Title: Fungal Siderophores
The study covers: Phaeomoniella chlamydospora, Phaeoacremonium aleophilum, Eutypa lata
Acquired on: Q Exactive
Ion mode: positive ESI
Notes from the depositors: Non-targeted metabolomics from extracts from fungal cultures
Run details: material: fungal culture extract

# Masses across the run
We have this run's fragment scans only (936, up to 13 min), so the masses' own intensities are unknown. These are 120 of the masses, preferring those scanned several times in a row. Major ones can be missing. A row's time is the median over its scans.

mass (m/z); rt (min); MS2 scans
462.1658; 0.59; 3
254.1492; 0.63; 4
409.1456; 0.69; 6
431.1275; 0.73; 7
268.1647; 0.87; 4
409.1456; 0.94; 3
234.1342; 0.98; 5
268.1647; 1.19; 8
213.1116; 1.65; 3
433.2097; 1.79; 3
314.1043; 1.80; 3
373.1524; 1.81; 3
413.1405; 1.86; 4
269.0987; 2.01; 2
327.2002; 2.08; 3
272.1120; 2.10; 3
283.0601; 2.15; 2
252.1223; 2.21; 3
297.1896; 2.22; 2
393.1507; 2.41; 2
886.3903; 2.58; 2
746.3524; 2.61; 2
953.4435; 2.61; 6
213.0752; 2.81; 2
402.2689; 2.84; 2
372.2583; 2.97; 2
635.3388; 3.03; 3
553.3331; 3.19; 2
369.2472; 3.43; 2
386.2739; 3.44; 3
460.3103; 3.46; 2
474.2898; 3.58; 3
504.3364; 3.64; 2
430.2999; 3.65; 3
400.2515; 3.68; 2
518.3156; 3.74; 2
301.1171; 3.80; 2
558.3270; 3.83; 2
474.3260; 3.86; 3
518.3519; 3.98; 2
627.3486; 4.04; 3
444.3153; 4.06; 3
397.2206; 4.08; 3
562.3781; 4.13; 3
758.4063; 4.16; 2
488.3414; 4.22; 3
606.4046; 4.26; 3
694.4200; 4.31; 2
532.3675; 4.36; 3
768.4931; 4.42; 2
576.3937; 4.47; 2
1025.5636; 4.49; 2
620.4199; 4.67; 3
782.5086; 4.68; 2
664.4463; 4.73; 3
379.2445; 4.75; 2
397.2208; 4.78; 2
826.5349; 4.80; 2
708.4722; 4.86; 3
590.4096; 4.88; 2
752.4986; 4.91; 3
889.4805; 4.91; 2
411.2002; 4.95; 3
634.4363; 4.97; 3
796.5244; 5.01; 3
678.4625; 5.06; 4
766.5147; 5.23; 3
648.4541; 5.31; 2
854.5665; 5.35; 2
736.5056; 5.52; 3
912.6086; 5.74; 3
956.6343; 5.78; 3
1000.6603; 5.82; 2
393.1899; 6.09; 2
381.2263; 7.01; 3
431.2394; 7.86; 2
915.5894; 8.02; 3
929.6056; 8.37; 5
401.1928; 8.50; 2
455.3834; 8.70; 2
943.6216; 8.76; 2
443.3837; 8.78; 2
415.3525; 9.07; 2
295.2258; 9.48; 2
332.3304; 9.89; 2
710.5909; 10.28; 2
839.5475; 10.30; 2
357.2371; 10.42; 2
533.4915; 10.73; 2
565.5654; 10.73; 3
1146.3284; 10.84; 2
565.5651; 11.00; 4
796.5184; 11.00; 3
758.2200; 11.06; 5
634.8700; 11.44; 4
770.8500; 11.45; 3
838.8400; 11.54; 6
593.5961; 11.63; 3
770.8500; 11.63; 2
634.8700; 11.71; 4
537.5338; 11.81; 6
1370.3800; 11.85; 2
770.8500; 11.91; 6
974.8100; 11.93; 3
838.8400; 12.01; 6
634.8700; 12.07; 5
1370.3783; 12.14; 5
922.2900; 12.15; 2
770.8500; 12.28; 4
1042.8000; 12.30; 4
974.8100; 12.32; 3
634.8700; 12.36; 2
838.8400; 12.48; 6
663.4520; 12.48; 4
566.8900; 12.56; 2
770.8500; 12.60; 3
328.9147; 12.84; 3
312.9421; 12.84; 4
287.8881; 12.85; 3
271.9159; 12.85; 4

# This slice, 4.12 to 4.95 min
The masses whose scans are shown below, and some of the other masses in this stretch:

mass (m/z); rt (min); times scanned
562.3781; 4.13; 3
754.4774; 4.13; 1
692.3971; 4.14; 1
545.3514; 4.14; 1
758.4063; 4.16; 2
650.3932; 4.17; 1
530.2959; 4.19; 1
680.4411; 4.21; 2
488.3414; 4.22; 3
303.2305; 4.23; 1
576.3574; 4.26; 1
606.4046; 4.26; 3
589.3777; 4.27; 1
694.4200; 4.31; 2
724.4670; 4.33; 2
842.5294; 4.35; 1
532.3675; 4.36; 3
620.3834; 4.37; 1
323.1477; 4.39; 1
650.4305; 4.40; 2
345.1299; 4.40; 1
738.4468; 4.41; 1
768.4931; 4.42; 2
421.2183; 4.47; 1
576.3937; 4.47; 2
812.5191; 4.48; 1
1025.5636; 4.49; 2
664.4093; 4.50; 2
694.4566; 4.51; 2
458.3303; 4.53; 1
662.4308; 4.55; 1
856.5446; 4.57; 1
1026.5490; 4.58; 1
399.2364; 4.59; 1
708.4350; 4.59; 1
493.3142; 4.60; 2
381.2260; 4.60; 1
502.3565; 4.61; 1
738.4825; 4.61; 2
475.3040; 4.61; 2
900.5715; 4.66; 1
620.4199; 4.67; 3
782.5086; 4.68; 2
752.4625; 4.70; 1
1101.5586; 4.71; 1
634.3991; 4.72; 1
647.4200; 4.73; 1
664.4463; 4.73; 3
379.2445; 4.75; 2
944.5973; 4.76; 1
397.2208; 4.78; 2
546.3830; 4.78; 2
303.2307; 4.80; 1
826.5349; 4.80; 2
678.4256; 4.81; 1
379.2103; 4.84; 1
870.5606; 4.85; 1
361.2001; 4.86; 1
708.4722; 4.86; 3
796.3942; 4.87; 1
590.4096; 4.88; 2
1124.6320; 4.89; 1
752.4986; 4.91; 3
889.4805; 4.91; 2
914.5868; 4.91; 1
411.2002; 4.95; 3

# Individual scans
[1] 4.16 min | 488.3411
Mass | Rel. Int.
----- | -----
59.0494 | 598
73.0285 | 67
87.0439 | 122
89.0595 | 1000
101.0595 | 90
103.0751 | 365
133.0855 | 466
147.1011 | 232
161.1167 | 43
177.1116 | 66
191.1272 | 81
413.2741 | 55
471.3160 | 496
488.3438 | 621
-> C22H50NO10+; most likely C22H46O10 as [M+NH4]+. No structure assigned. Class: Organooxygen compounds.
Structure candidates for C22H46O10 [M+NH4]+, most likely first:
- CCCOCCOCCOCCOCCOCCOCCOCCOCCOCCOC 28%
- COCCOCCOCCOCCOCCOCCOCCOCCOCCOC(C)C 11%
- other 61%
Peak assignments:
- 59.0494 C3H7O+
- 73.0285 C3H5O2+
- 87.0439 C4H7O2+
- 89.0595 C4H9O2+
- 101.0595 C5H9O2+
- 103.0751 C5H11O2+
- 133.0855 C6H13O3+
- 147.1011 C7H15O3+
- 161.1167 C8H17O3+
- 177.1116 C8H17O4+
- 191.1272 C9H19O4+
- 413.2741 C19H41O9+
- 471.3160 C22H47O10+
- 488.3438 C22H50NO10+ (precursor)

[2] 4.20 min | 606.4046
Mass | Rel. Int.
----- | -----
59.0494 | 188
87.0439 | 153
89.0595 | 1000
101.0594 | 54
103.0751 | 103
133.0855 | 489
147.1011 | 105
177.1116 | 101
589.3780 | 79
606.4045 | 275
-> C27H60NO13+; most likely C27H56O13 as [M+NH4]+. No structure assigned.
Peak assignments:
- 59.0494 C3H7O+
- 87.0439 C4H7O2+
- 89.0595 C4H9O2+
- 101.0594 C5H9O2+
- 103.0751 C5H11O2+
- 133.0855 C6H13O3+
- 147.1011 C7H15O3+
- 177.1116 C8H17O4+
- 589.3780 C27H57O13+
- 606.4045 C27H60NO13+ (precursor)

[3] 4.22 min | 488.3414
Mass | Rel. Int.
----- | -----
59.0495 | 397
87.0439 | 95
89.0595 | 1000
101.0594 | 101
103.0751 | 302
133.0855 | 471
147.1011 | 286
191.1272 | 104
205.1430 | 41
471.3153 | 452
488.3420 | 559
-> C22H50NO10+; most likely C22H46O10 as [M+NH4]+. No structure assigned.
Structure candidates for C22H46O10 [M+NH4]+, most likely first:
- CCCOCCOCCOCCOCCOCCOCCOCCOCCOCCOC 28%
- COCCOCCOCCOCCOCCOCCOCCOCCOCCOC(C)C 11%
- other 61%
Peak assignments:
- 59.0495 C3H7O+
- 87.0439 C4H7O2+
- 89.0595 C4H9O2+
- 101.0594 C5H9O2+
- 103.0751 C5H11O2+
- 133.0855 C6H13O3+
- 147.1011 C7H15O3+
- 191.1272 C9H19O4+
- 205.1430 C10H21O4+
- 471.3153 C22H47O10+
- 488.3420 C22H50NO10+ (precursor)

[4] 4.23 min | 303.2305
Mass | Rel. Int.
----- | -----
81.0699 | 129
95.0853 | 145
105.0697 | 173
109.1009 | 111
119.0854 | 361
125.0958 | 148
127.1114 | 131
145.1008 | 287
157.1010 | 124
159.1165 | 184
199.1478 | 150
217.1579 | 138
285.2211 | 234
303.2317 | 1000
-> The ion is C20H31O2+.
Peak assignments:
- 81.0699 C6H9+
- 95.0853 C7H11+
- 105.0697 C8H9+
- 109.1009 C8H13+
- 119.0854 C9H11+
- 125.0958 C8H13O+
- 127.1114 C8H15O+
- 145.1008 C11H13+
- 157.1010 C12H13+
- 159.1165 C12H15+
- 199.1478 C15H19+
- 217.1579 C15H21O+
- 285.2211 C20H29O+
- 303.2317 C20H31O2+ (precursor)

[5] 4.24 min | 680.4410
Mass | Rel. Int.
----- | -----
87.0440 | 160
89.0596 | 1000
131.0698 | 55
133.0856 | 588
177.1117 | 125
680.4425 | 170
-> C30H66NO15+; most likely C30H62O15 as [M+NH4]+. No structure assigned. Class: Organooxygen compounds.
Structure candidates for C30H62O15 [M+NH4]+, most likely first:
- CCOCCOCCOCCOCCOCCOCCOCCOCCOCCOCCOCCOCCOCCOCCO 43%
- OCCOCCOCCOCCOCCOCCOCCCCOCCOCCOCCOCCOCCOCCOCCO 17%
- other 40%
Peak assignments:
- 87.0440 C4H7O2+
- 89.0596 C4H9O2+
- 131.0698 C6H11O3+
- 133.0856 C6H13O3+
- 177.1117 C8H17O4+
- 680.4425 C30H66NO15+ (precursor)

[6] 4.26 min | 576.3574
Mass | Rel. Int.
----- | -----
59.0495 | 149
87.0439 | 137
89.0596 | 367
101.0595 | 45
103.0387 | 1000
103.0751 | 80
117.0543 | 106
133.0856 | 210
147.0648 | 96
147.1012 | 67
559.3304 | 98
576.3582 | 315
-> C25H54NO13+; most likely C25H50O13 as [M+NH4]+. No structure assigned.
Peak assignments:
- 59.0495 C3H7O+
- 87.0439 C4H7O2+
- 89.0596 C4H9O2+
- 101.0595 C5H9O2+
- 103.0387 C4H7O3+
- 103.0751 C5H11O2+
- 117.0543 C5H9O3+
- 133.0856 C6H13O3+
- 147.0648 C6H11O4+
- 147.1012 C7H15O3+
- 559.3304 C25H51O13+
- 576.3582 C25H54NO13+ (precursor)

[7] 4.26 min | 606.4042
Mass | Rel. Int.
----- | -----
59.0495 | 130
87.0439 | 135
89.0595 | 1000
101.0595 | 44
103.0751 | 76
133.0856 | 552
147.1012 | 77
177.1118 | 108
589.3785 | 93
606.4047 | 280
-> C27H60NO13+; most likely C27H56O13 as [M+NH4]+. No structure assigned.
Peak assignments:
- 59.0495 C3H7O+
- 87.0439 C4H7O2+
- 89.0595 C4H9O2+
- 101.0595 C5H9O2+
- 103.0751 C5H11O2+
- 133.0856 C6H13O3+
- 147.1012 C7H15O3+
- 177.1118 C8H17O4+
- 589.3785 C27H57O13+
- 606.4047 C27H60NO13+ (precursor)

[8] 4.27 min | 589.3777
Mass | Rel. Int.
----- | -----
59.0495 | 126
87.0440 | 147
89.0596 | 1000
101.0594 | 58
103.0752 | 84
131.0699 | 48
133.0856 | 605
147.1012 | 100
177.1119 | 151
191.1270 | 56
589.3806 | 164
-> Elutes with scan 2, and the two masses fit one molecule, C27H56O13, as [M+NH4]+ there and [M+H]+ here. So this ion is probably C27H57O13+.
Peak assignments:
- 59.0495 C3H7O+
- 87.0440 C4H7O2+
- 89.0596 C4H9O2+
- 101.0594 C5H9O2+
- 103.0752 C5H11O2+
- 131.0699 C6H11O3+
- 133.0856 C6H13O3+
- 147.1012 C7H15O3+
- 177.1119 C8H17O4+
- 191.1270 C9H19O4+
- 589.3806 C27H57O13+ (precursor)

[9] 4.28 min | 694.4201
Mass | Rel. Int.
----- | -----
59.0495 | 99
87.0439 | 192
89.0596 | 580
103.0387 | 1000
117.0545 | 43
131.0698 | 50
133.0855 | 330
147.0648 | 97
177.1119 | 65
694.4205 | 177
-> C30H64NO16+; most likely C30H60O16 as [M+NH4]+. No structure assigned. Class: Carboxylic acids and derivatives.
Structure candidates for C30H60O16 [M+NH4]+, most likely first:
- CCOC(=O)COCCOCCOCCOCCOCCOCCOCCOCCOCCOCCOCCOCCOCCO (in silico) 11%
- COCCOCCOCCOCCOCCOCCOCCOCCOCCOCCOCCOCCOCCOCC(=O)OC 4%
- other 85%
Peak assignments:
- 59.0495 C3H7O+
- 87.0439 C4H7O2+
- 89.0596 C4H9O2+
- 103.0387 C4H7O3+
- 117.0545 C5H9O3+
- 131.0698 C6H11O3+
- 133.0855 C6H13O3+
- 147.0648 C6H11O4+
- 177.1119 C8H17O4+
- 694.4205 C30H64NO16+ (precursor)

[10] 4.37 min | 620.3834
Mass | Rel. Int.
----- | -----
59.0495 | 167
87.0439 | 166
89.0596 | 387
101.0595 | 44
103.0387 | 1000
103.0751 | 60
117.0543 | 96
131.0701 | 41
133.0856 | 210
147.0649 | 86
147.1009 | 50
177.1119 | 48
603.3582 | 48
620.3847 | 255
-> C27H58NO14+; most likely C27H54O14 as [M+NH4]+. No structure assigned. Class: Carboxylic acids and derivatives.
Peak assignments:
- 59.0495 C3H7O+
- 87.0439 C4H7O2+
- 89.0596 C4H9O2+
- 101.0595 C5H9O2+
- 103.0387 C4H7O3+
- 103.0751 C5H11O2+
- 117.0543 C5H9O3+
- 131.0701 C6H11O3+
- 133.0856 C6H13O3+
- 147.0649 C6H11O4+
- 147.1009 C7H15O3+
- 177.1119 C8H17O4+
- 603.3582 C27H55O14+
- 620.3847 C27H58NO14+ (precursor)

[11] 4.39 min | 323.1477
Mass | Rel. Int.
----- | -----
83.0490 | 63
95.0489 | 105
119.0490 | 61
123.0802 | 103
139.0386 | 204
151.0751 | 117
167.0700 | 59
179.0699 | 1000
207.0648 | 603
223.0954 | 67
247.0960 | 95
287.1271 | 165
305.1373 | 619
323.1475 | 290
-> The ion is C17H23O6+.
Peak assignments:
- 83.0490 C5H7O+
- 95.0489 C6H7O+
- 119.0490 C8H7O+
- 123.0802 C8H11O+
- 139.0386 C7H7O3+
- 151.0751 C9H11O2+
- 167.0700 C9H11O3+
- 179.0699 C10H11O3+
- 207.0648 C11H11O4+
- 223.0954 C12H15O4+
- 247.0960 C14H15O4+
- 287.1271 C17H19O4+
- 305.1373 C17H21O5+
- 323.1475 C17H23O6+ (precursor)

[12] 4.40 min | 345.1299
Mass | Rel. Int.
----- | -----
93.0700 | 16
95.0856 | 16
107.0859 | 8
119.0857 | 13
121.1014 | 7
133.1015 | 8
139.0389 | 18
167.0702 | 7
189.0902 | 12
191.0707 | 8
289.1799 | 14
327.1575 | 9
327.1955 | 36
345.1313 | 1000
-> Best ion formula, uncertain: C17H22NaO6+.
Peak assignments:
- 93.0700 C7H9+
- 95.0856 C7H11+
- 107.0859 C8H11+
- 119.0857 C9H11+
- 121.1014 C9H13+
- 133.1015 C10H13+
- 139.0389 C7H7O3+
- 167.0702 C9H11O3+
- 189.0902 C12H13O2+
- 191.0707 C11H11O3+
- 345.1313 C17H22NaO6+ (precursor)

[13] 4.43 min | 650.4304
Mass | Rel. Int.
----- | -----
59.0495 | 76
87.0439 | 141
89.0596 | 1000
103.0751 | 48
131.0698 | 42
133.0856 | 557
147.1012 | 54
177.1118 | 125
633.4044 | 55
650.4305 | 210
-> C29H64NO14+; most likely C29H60O14 as [M+NH4]+. No structure assigned.
Peak assignments:
- 59.0495 C3H7O+
- 87.0439 C4H7O2+
- 89.0596 C4H9O2+
- 103.0751 C5H11O2+
- 131.0698 C6H11O3+
- 133.0856 C6H13O3+
- 147.1012 C7H15O3+
- 177.1118 C8H17O4+
- 633.4044 C29H61O14+
- 650.4305 C29H64NO14+ (precursor)

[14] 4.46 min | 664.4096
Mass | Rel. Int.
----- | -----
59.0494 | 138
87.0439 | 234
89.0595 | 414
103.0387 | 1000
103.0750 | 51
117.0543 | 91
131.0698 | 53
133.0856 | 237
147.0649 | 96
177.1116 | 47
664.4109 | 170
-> C29H62NO15+; most likely C29H58O15 as [M+NH4]+. No structure assigned. Class: Carboxylic acids and derivatives.
Peak assignments:
- 59.0494 C3H7O+
- 87.0439 C4H7O2+
- 89.0595 C4H9O2+
- 103.0387 C4H7O3+
- 103.0750 C5H11O2+
- 117.0543 C5H9O3+
- 131.0698 C6H11O3+
- 133.0856 C6H13O3+
- 147.0649 C6H11O4+
- 177.1116 C8H17O4+
- 664.4109 C29H62NO15+ (precursor)

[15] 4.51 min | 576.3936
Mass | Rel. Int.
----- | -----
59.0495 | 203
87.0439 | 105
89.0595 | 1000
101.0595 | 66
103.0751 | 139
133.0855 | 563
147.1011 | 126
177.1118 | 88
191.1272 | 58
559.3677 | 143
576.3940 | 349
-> C26H58NO12+; most likely C26H54O12 as [M+NH4]+. No structure assigned. Class: Organooxygen compounds.
Structure candidates for C26H54O12 [M+NH4]+, most likely first:
- COCCOCCOCCOCCOCCOCCOCCOCCOCCOCCOCCOC(C)C 21%
- CCCOCCOCCOCCOCCOCCOCCOCCOCCOCCOCCOCCOC 9%
- CCCOCCOCCOCCOCC(COCCOCCOCCOC)OCCOCCOCCOC 4%
- other 66%
Peak assignments:
- 59.0495 C3H7O+
- 87.0439 C4H7O2+
- 89.0595 C4H9O2+
- 101.0595 C5H9O2+
- 103.0751 C5H11O2+
- 133.0855 C6H13O3+
- 147.1011 C7H15O3+
- 177.1118 C8H17O4+
- 191.1272 C9H19O4+
- 559.3677 C26H55O12+
- 576.3940 C26H58NO12+ (precursor)

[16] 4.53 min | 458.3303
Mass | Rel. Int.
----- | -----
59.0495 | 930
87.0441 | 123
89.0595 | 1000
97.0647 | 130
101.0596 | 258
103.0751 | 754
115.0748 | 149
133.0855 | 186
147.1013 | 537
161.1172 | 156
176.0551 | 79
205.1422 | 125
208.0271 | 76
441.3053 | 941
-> C21H48NO9+; most likely C21H44O9 as [M+NH4]+. No structure assigned.
Structure candidates for C21H44O9 [M+NH4]+, most likely first:
- CCCCOCCOCCOCCOCCOCCOCCOCCOCCOC 17%
- other 83%
Peak assignments:
- 59.0495 C3H7O+
- 87.0441 C4H7O2+
- 89.0595 C4H9O2+
- 97.0647 C6H9O+
- 101.0596 C5H9O2+
- 103.0751 C5H11O2+
- 115.0748 C6H11O2+
- 133.0855 C6H13O3+
- 147.1013 C7H15O3+
- 161.1172 C8H17O3+
- 176.0551 C6H10NO5+
- 205.1422 C10H21O4+
- 441.3053 C21H45O9+

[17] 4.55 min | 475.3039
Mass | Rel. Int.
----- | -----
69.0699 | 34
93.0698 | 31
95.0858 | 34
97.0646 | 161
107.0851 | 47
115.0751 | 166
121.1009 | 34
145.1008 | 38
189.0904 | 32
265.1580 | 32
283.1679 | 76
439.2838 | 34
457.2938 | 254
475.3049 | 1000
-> The ion is C28H43O6+.
Peak assignments:
- 69.0699 C5H9+
- 93.0698 C7H9+
- 95.0858 C7H11+
- 97.0646 C6H9O+
- 107.0851 C8H11+
- 115.0751 C6H11O2+
- 121.1009 C9H13+
- 145.1008 C11H13+
- 189.0904 C12H13O2+
- 283.1679 C19H23O2+
- 439.2838 C28H39O4+
- 457.2938 C28H41O5+
- 475.3049 C28H43O6+ (precursor)

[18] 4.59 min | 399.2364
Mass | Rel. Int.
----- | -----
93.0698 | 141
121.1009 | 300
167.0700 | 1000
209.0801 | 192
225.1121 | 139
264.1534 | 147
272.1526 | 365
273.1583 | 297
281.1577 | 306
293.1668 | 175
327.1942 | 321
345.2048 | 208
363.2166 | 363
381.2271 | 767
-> Best ion formula, uncertain: C21H35O7+.
Peak assignments:
- 93.0698 C7H9+
- 121.1009 C9H13+
- 167.0700 C9H11O3+
- 209.0801 C11H13O4+
- 225.1121 C12H17O4+
- 327.1942 C21H27O3+
- 345.2048 C21H29O4+
- 363.2166 C21H31O5+
- 381.2271 C21H33O6+

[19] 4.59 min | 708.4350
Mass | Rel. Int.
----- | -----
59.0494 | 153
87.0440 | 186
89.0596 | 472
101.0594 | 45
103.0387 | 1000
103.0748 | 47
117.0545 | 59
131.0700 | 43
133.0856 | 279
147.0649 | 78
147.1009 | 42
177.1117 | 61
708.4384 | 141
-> C31H66NO16+; most likely C31H62O16 as [M+NH4]+. No structure assigned. Class: Carboxylic acids and derivatives.
Peak assignments:
- 59.0494 C3H7O+
- 87.0440 C4H7O2+
- 89.0596 C4H9O2+
- 101.0594 C5H9O2+
- 103.0387 C4H7O3+
- 103.0748 C5H11O2+
- 117.0545 C5H9O3+
- 131.0700 C6H11O3+
- 133.0856 C6H13O3+
- 147.0649 C6H11O4+
- 147.1009 C7H15O3+
- 177.1117 C8H17O4+
- 708.4384 C31H66NO16+ (precursor)

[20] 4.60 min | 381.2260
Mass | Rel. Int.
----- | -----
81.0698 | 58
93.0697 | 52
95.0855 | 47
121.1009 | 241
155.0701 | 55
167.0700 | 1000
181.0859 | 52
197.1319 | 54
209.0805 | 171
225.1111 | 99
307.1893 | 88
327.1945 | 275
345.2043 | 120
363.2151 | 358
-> Best ion formula, uncertain: C21H33O6+.
Peak assignments:
- 81.0698 C6H9+
- 93.0697 C7H9+
- 95.0855 C7H11+
- 121.1009 C9H13+
- 155.0701 C8H11O3+
- 167.0700 C9H11O3+
- 181.0859 C10H13O3+
- 197.1319 C15H17+
- 209.0805 C11H13O4+
- 225.1111 C12H17O4+
- 307.1893 C18H27O4+
- 327.1945 C21H27O3+
- 345.2043 C21H29O4+
- 363.2151 C21H31O5+

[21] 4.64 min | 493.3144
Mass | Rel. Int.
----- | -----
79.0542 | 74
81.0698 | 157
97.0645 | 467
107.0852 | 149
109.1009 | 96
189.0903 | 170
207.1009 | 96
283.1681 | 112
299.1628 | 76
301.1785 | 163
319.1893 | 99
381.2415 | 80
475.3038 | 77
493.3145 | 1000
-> The ion is C28H45O7+.
Peak assignments:
- 79.0542 C6H7+
- 81.0698 C6H9+
- 97.0645 C6H9O+
- 107.0852 C8H11+
- 109.1009 C8H13+
- 189.0903 C12H13O2+
- 207.1009 C12H15O3+
- 301.1785 C19H25O3+
- 319.1893 C19H27O4+
- 381.2415 C25H33O3+
- 475.3038 C28H43O6+
- 493.3145 C28H45O7+ (precursor)

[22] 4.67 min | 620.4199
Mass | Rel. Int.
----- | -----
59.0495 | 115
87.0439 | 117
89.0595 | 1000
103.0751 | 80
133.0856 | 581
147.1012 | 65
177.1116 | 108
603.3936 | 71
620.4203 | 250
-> C28H62NO13+; most likely C28H58O13 as [M+NH4]+. No structure assigned. Class: Organooxygen compounds.
Peak assignments:
- 59.0495 C3H7O+
- 87.0439 C4H7O2+
- 89.0595 C4H9O2+
- 103.0751 C5H11O2+
- 133.0856 C6H13O3+
- 147.1012 C7H15O3+
- 177.1116 C8H17O4+
- 603.3936 C28H59O13+
- 620.4203 C28H62NO13+ (precursor)

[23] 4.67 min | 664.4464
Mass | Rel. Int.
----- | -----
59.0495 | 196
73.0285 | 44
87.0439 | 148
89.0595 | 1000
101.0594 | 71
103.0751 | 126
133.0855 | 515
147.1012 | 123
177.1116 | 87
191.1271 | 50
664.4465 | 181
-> C30H66NO14+; most likely C30H62O14 as [M+NH4]+. No structure assigned. Class: Organooxygen compounds.
Peak assignments:
- 59.0495 C3H7O+
- 73.0285 C3H5O2+
- 87.0439 C4H7O2+
- 89.0595 C4H9O2+
- 101.0594 C5H9O2+
- 103.0751 C5H11O2+
- 133.0855 C6H13O3+
- 147.1012 C7H15O3+
- 177.1116 C8H17O4+
- 191.1271 C9H19O4+
- 664.4465 C30H66NO14+ (precursor)

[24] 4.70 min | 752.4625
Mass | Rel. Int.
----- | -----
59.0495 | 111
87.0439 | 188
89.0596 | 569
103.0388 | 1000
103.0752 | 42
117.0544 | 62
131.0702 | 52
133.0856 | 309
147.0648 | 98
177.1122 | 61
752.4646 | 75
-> C33H70NO17+; most likely C33H66O17 as [M+NH4]+. No structure assigned. Class: Carboxylic acids and derivatives.
Peak assignments:
- 59.0495 C3H7O+
- 87.0439 C4H7O2+
- 89.0596 C4H9O2+
- 103.0388 C4H7O3+
- 103.0752 C5H11O2+
- 117.0544 C5H9O3+
- 131.0702 C6H11O3+
- 133.0856 C6H13O3+
- 147.0648 C6H11O4+
- 177.1122 C8H17O4+
- 752.4646 C33H70NO17+ (precursor)

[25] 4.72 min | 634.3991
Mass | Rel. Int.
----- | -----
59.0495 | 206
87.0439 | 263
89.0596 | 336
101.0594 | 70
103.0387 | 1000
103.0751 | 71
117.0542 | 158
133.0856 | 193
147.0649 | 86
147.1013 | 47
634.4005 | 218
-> C28H60NO14+; most likely C28H56O14 as [M+NH4]+. No structure assigned. Class: Carboxylic acids and derivatives.
Structure candidates for C28H56O14 [M+NH4]+, most likely first:
- CC(C)(C)OC(=O)COCCOCCOCCOCCOCCOCCOCCOCCOCCOCCOCCO 34%
- COC(=O)COCCOCCOCCOCCOCCOCCOCCOCCOCCOCCOCCOC(C)C 12%
- CCOCCOCCOCCOCCOCCOCCOCCOCCOCCOCCOCCOCCC(=O)OC 5%
- other 49%
Peak assignments:
- 59.0495 C3H7O+
- 87.0439 C4H7O2+
- 89.0596 C4H9O2+
- 101.0594 C5H9O2+
- 103.0387 C4H7O3+
- 103.0751 C5H11O2+
- 117.0542 C5H9O3+
- 133.0856 C6H13O3+
- 147.0649 C6H11O4+
- 147.1013 C7H15O3+
- 634.4005 C28H60NO14+ (precursor)

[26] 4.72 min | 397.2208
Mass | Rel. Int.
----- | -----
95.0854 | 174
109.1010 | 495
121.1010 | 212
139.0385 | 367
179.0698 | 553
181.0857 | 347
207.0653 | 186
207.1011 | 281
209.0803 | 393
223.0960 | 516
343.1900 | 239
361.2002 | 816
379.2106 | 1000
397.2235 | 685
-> The ion is C21H33O7+.
Peak assignments:
- 95.0854 C7H11+
- 109.1010 C8H13+
- 121.1010 C9H13+
- 139.0385 C7H7O3+
- 179.0698 C10H11O3+
- 181.0857 C10H13O3+
- 207.0653 C11H11O4+
- 207.1011 C12H15O3+
- 209.0803 C11H13O4+
- 223.0960 C12H15O4+
- 343.1900 C21H27O4+
- 361.2002 C21H29O5+
- 379.2106 C21H31O6+
- 397.2235 C21H33O7+ (precursor)

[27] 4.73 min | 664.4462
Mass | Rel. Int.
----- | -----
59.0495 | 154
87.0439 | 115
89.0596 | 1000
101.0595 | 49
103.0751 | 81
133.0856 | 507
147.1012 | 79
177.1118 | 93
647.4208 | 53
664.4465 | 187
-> C30H66NO14+; most likely C30H62O14 as [M+NH4]+. No structure assigned. Class: Organooxygen compounds.
Peak assignments:
- 59.0495 C3H7O+
- 87.0439 C4H7O2+
- 89.0596 C4H9O2+
- 101.0595 C5H9O2+
- 103.0751 C5H11O2+
- 133.0856 C6H13O3+
- 147.1012 C7H15O3+
- 177.1118 C8H17O4+
- 647.4208 C30H63O14+
- 664.4465 C30H66NO14+ (precursor)

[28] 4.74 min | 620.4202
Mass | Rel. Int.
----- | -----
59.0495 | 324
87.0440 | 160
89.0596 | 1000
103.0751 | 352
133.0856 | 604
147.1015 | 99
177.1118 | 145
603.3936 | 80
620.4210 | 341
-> C28H62NO13+; most likely C28H58O13 as [M+NH4]+. No structure assigned. Class: Organooxygen compounds.
Peak assignments:
- 59.0495 C3H7O+
- 87.0440 C4H7O2+
- 89.0596 C4H9O2+
- 103.0751 C5H11O2+
- 133.0856 C6H13O3+
- 147.1015 C7H15O3+
- 177.1118 C8H17O4+
- 603.3936 C28H59O13+
- 620.4210 C28H62NO13+ (precursor)

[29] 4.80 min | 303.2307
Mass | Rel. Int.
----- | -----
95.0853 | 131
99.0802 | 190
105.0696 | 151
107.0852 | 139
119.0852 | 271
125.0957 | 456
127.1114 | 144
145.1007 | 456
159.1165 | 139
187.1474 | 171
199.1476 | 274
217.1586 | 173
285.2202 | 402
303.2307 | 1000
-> The ion is C20H31O2+.
Peak assignments:
- 95.0853 C7H11+
- 99.0802 C6H11O+
- 105.0696 C8H9+
- 107.0852 C8H11+
- 119.0852 C9H11+
- 125.0957 C8H13O+
- 127.1114 C8H15O+
- 145.1007 C11H13+
- 159.1165 C12H15+
- 187.1474 C14H19+
- 199.1476 C15H19+
- 217.1586 C15H21O+
- 285.2202 C20H29O+
- 303.2307 C20H31O2+ (precursor)

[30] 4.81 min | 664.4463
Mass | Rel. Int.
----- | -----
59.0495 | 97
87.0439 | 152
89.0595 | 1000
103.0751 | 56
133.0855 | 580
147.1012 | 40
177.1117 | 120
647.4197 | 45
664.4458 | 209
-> C30H66NO14+; most likely C30H62O14 as [M+NH4]+. No structure assigned.
Peak assignments:
- 59.0495 C3H7O+
- 87.0439 C4H7O2+
- 89.0595 C4H9O2+
- 103.0751 C5H11O2+
- 133.0855 C6H13O3+
- 147.1012 C7H15O3+
- 177.1117 C8H17O4+
- 647.4197 C30H63O14+
- 664.4458 C30H66NO14+ (precursor)

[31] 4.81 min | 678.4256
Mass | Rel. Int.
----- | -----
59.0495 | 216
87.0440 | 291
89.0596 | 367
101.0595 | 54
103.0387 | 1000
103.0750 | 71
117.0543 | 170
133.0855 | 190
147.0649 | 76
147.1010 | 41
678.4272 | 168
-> C30H64NO15+; most likely C30H60O15 as [M+NH4]+. No structure assigned. Class: Carboxylic acids and derivatives.
Structure candidates for C30H60O15 [M+NH4]+, most likely first:
- CC(C)(C)OC(=O)COCCOCCOCCOCCOCCOCCOCCOCCOCCOCCOCCOCCO 16%
- COC(=O)COCCOCCOCCOCCOCCOCCOCCOCCOCCOCCOCCOCCOC(C)C 8%
- other 76%
Peak assignments:
- 59.0495 C3H7O+
- 87.0440 C4H7O2+
- 89.0596 C4H9O2+
- 101.0595 C5H9O2+
- 103.0387 C4H7O3+
- 103.0750 C5H11O2+
- 117.0543 C5H9O3+
- 133.0855 C6H13O3+
- 147.0649 C6H11O4+
- 147.1010 C7H15O3+
- 678.4272 C30H64NO15+ (precursor)

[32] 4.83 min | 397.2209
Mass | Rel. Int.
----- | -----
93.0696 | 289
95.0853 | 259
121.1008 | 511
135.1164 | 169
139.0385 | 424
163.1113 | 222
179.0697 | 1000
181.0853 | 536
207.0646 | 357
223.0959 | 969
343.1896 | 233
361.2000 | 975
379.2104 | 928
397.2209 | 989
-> The ion is C21H33O7+.
Peak assignments:
- 93.0696 C7H9+
- 95.0853 C7H11+
- 121.1008 C9H13+
- 135.1164 C10H15+
- 139.0385 C7H7O3+
- 163.1113 C11H15O+
- 179.0697 C10H11O3+
- 181.0853 C10H13O3+
- 207.0646 C11H11O4+
- 223.0959 C12H15O4+
- 343.1896 C21H27O4+
- 361.2000 C21H29O5+
- 379.2104 C21H31O6+
- 397.2209 C21H33O7+ (precursor)

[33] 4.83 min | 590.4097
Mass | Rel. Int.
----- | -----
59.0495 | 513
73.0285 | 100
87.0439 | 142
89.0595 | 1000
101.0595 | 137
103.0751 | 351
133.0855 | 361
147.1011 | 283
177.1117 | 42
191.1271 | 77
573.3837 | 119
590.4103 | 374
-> C27H60NO12+; most likely C27H56O12 as [M+NH4]+. No structure assigned. Class: Organooxygen compounds.
Peak assignments:
- 59.0495 C3H7O+
- 73.0285 C3H5O2+
- 87.0439 C4H7O2+
- 89.0595 C4H9O2+
- 101.0595 C5H9O2+
- 103.0751 C5H11O2+
- 133.0855 C6H13O3+
- 147.1011 C7H15O3+
- 177.1117 C8H17O4+
- 191.1271 C9H19O4+
- 573.3837 C27H57O12+
- 590.4103 C27H60NO12+ (precursor)

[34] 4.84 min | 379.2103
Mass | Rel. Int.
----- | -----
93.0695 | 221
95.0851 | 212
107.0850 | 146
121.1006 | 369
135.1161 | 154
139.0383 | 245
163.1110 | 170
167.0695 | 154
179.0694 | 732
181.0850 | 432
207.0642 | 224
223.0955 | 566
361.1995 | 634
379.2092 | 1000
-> The ion is C21H31O6+.
Peak assignments:
- 93.0695 C7H9+
- 95.0851 C7H11+
- 107.0850 C8H11+
- 121.1006 C9H13+
- 135.1161 C10H15+
- 139.0383 C7H7O3+
- 163.1110 C11H15O+
- 167.0695 C9H11O3+
- 179.0694 C10H11O3+
- 181.0850 C10H13O3+
- 207.0642 C11H11O4+
- 223.0955 C12H15O4+
- 361.1995 C21H29O5+
- 379.2092 C21H31O6+ (precursor)

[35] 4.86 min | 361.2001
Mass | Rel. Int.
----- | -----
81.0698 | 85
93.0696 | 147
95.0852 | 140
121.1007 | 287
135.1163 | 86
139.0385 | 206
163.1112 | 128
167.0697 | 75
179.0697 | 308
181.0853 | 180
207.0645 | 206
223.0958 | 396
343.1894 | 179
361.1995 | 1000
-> The ion is C21H29O5+.
Peak assignments:
- 81.0698 C6H9+
- 93.0696 C7H9+
- 95.0852 C7H11+
- 121.1007 C9H13+
- 135.1163 C10H15+
- 139.0385 C7H7O3+
- 163.1112 C11H15O+
- 167.0697 C9H11O3+
- 179.0697 C10H11O3+
- 181.0853 C10H13O3+
- 207.0645 C11H11O4+
- 223.0958 C12H15O4+
- 343.1894 C21H27O4+
- 361.1995 C21H29O5+ (precursor)

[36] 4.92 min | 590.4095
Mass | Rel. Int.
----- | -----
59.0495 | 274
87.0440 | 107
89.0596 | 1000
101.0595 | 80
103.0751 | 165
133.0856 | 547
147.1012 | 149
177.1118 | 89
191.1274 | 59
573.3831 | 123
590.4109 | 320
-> C27H60NO12+; most likely C27H56O12 as [M+NH4]+. No structure assigned. Class: Organooxygen compounds.
Peak assignments:
- 59.0495 C3H7O+
- 87.0440 C4H7O2+
- 89.0596 C4H9O2+
- 101.0595 C5H9O2+
- 103.0751 C5H11O2+
- 133.0856 C6H13O3+
- 147.1012 C7H15O3+
- 177.1118 C8H17O4+
- 191.1274 C9H19O4+
- 573.3831 C27H57O12+
- 590.4109 C27H60NO12+ (precursor)

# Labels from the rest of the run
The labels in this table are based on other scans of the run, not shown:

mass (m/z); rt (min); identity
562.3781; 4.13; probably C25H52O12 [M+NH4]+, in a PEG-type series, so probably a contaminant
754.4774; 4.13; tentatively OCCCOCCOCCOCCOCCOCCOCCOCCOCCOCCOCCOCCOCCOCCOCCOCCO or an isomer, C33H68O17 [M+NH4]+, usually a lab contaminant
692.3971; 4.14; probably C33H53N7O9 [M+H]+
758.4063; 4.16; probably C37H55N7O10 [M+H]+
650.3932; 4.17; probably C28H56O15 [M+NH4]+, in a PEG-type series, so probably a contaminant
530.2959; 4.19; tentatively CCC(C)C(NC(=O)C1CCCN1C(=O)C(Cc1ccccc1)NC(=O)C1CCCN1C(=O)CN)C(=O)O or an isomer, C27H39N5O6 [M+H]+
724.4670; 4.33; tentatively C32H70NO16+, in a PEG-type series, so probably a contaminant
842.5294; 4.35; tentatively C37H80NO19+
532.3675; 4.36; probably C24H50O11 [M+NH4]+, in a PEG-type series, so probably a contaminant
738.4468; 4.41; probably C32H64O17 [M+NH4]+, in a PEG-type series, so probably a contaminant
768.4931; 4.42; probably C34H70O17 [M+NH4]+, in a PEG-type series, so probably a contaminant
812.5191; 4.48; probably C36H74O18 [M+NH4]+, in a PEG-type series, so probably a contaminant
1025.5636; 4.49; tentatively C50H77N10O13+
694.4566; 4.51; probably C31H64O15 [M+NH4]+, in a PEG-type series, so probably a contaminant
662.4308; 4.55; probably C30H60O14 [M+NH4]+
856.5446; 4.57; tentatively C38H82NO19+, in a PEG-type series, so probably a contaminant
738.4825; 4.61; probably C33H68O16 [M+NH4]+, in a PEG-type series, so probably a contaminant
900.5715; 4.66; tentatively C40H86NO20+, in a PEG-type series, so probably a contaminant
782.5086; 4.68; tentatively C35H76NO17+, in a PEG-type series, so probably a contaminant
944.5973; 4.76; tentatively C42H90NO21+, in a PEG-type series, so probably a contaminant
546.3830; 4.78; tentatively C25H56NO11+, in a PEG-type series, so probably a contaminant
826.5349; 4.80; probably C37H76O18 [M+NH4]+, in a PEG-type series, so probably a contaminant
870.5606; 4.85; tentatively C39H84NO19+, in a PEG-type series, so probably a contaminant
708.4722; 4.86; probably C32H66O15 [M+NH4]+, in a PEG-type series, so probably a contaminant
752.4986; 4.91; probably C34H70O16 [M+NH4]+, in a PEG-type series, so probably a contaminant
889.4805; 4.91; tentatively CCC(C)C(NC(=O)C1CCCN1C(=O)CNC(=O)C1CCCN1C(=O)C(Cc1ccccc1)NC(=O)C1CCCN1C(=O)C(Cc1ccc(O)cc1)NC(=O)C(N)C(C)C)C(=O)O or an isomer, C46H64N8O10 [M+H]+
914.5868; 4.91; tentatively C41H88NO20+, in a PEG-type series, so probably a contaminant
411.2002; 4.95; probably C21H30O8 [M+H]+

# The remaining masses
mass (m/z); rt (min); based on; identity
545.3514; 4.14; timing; probably [M+H]+ of the molecule that gives 562.3781 (C25H52O12), in a PEG-type series, so probably a contaminant
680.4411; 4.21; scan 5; probably C30H62O15 [M+NH4]+, in a PEG-type series, so probably a contaminant
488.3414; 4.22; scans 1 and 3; probably C22H46O10 [M+NH4]+, in a PEG-type series, so probably a contaminant
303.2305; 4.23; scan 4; C20H31O2+
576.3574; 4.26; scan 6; probably C25H50O13 [M+NH4]+, in a PEG-type series, so probably a contaminant
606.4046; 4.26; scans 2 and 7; probably C27H56O13 [M+NH4]+, in a PEG-type series, so probably a contaminant
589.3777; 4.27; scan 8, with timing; probably [M+H]+ of the molecule that gives 606.4046 (C27H56O13), in a PEG-type series, so probably a contaminant
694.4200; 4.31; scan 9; probably C30H60O16 [M+NH4]+, in a PEG-type series, so probably a contaminant
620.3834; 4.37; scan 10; probably C27H54O14 [M+NH4]+, in a PEG-type series, so probably a contaminant
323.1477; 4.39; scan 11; C17H23O6+
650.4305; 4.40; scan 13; probably C29H60O14 [M+NH4]+, in a PEG-type series, so probably a contaminant
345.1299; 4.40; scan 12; tentatively C17H22NaO6+
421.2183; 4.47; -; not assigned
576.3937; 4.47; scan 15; probably C26H54O12 [M+NH4]+, in a PEG-type series, so probably a contaminant
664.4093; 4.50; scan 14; probably C29H58O15 [M+NH4]+, in a PEG-type series, so probably a contaminant
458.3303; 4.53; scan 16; probably C21H44O9 [M+NH4]+, in a PEG-type series, so probably a contaminant
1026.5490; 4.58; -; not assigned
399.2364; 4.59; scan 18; tentatively C21H35O7+
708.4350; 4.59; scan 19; probably C31H62O16 [M+NH4]+, in a PEG-type series, so probably a contaminant
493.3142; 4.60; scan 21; C28H45O7+
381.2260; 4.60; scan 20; tentatively C21H33O6+
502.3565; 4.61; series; probably a PEG-type polymer or detergent, in a series with steps of C2H4O
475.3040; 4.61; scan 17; C28H43O6+
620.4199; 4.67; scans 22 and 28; probably C28H58O13 [M+NH4]+, in a PEG-type series, so probably a contaminant
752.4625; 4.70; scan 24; probably C33H66O17 [M+NH4]+, in a PEG-type series, so probably a contaminant
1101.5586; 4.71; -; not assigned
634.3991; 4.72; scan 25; probably C28H56O14 [M+NH4]+
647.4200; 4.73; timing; probably [M+H]+ of the molecule that gives 664.4463 (C30H62O14), in a PEG-type series, so probably a contaminant
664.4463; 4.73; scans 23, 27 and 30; probably C30H62O14 [M+NH4]+, in a PEG-type series, so probably a contaminant
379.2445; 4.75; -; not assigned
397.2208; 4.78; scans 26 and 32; C21H33O7+
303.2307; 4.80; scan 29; C20H31O2+
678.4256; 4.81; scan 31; probably C30H60O15 [M+NH4]+
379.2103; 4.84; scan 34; C21H31O6+
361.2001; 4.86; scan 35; C21H29O5+
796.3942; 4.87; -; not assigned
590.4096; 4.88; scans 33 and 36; probably C27H56O12 [M+NH4]+, in a PEG-type series, so probably a contaminant
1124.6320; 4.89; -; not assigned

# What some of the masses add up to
- At 4.13 min, 2 masses probably come from one molecule, C25H52O12, in a PEG-type series, so probably a contaminant: 562.3781 [M+NH4]+ and 545.3514 [M+H]+.
- At 4.26 min, 2 masses probably come from one molecule, C27H56O13, in a PEG-type series, so probably a contaminant: 606.4046 [M+NH4]+ and 589.3777 [M+H]+.
- At 4.73 min, 2 masses probably come from one molecule, C30H62O14, in a PEG-type series, so probably a contaminant: 664.4463 [M+NH4]+ and 647.4200 [M+H]+.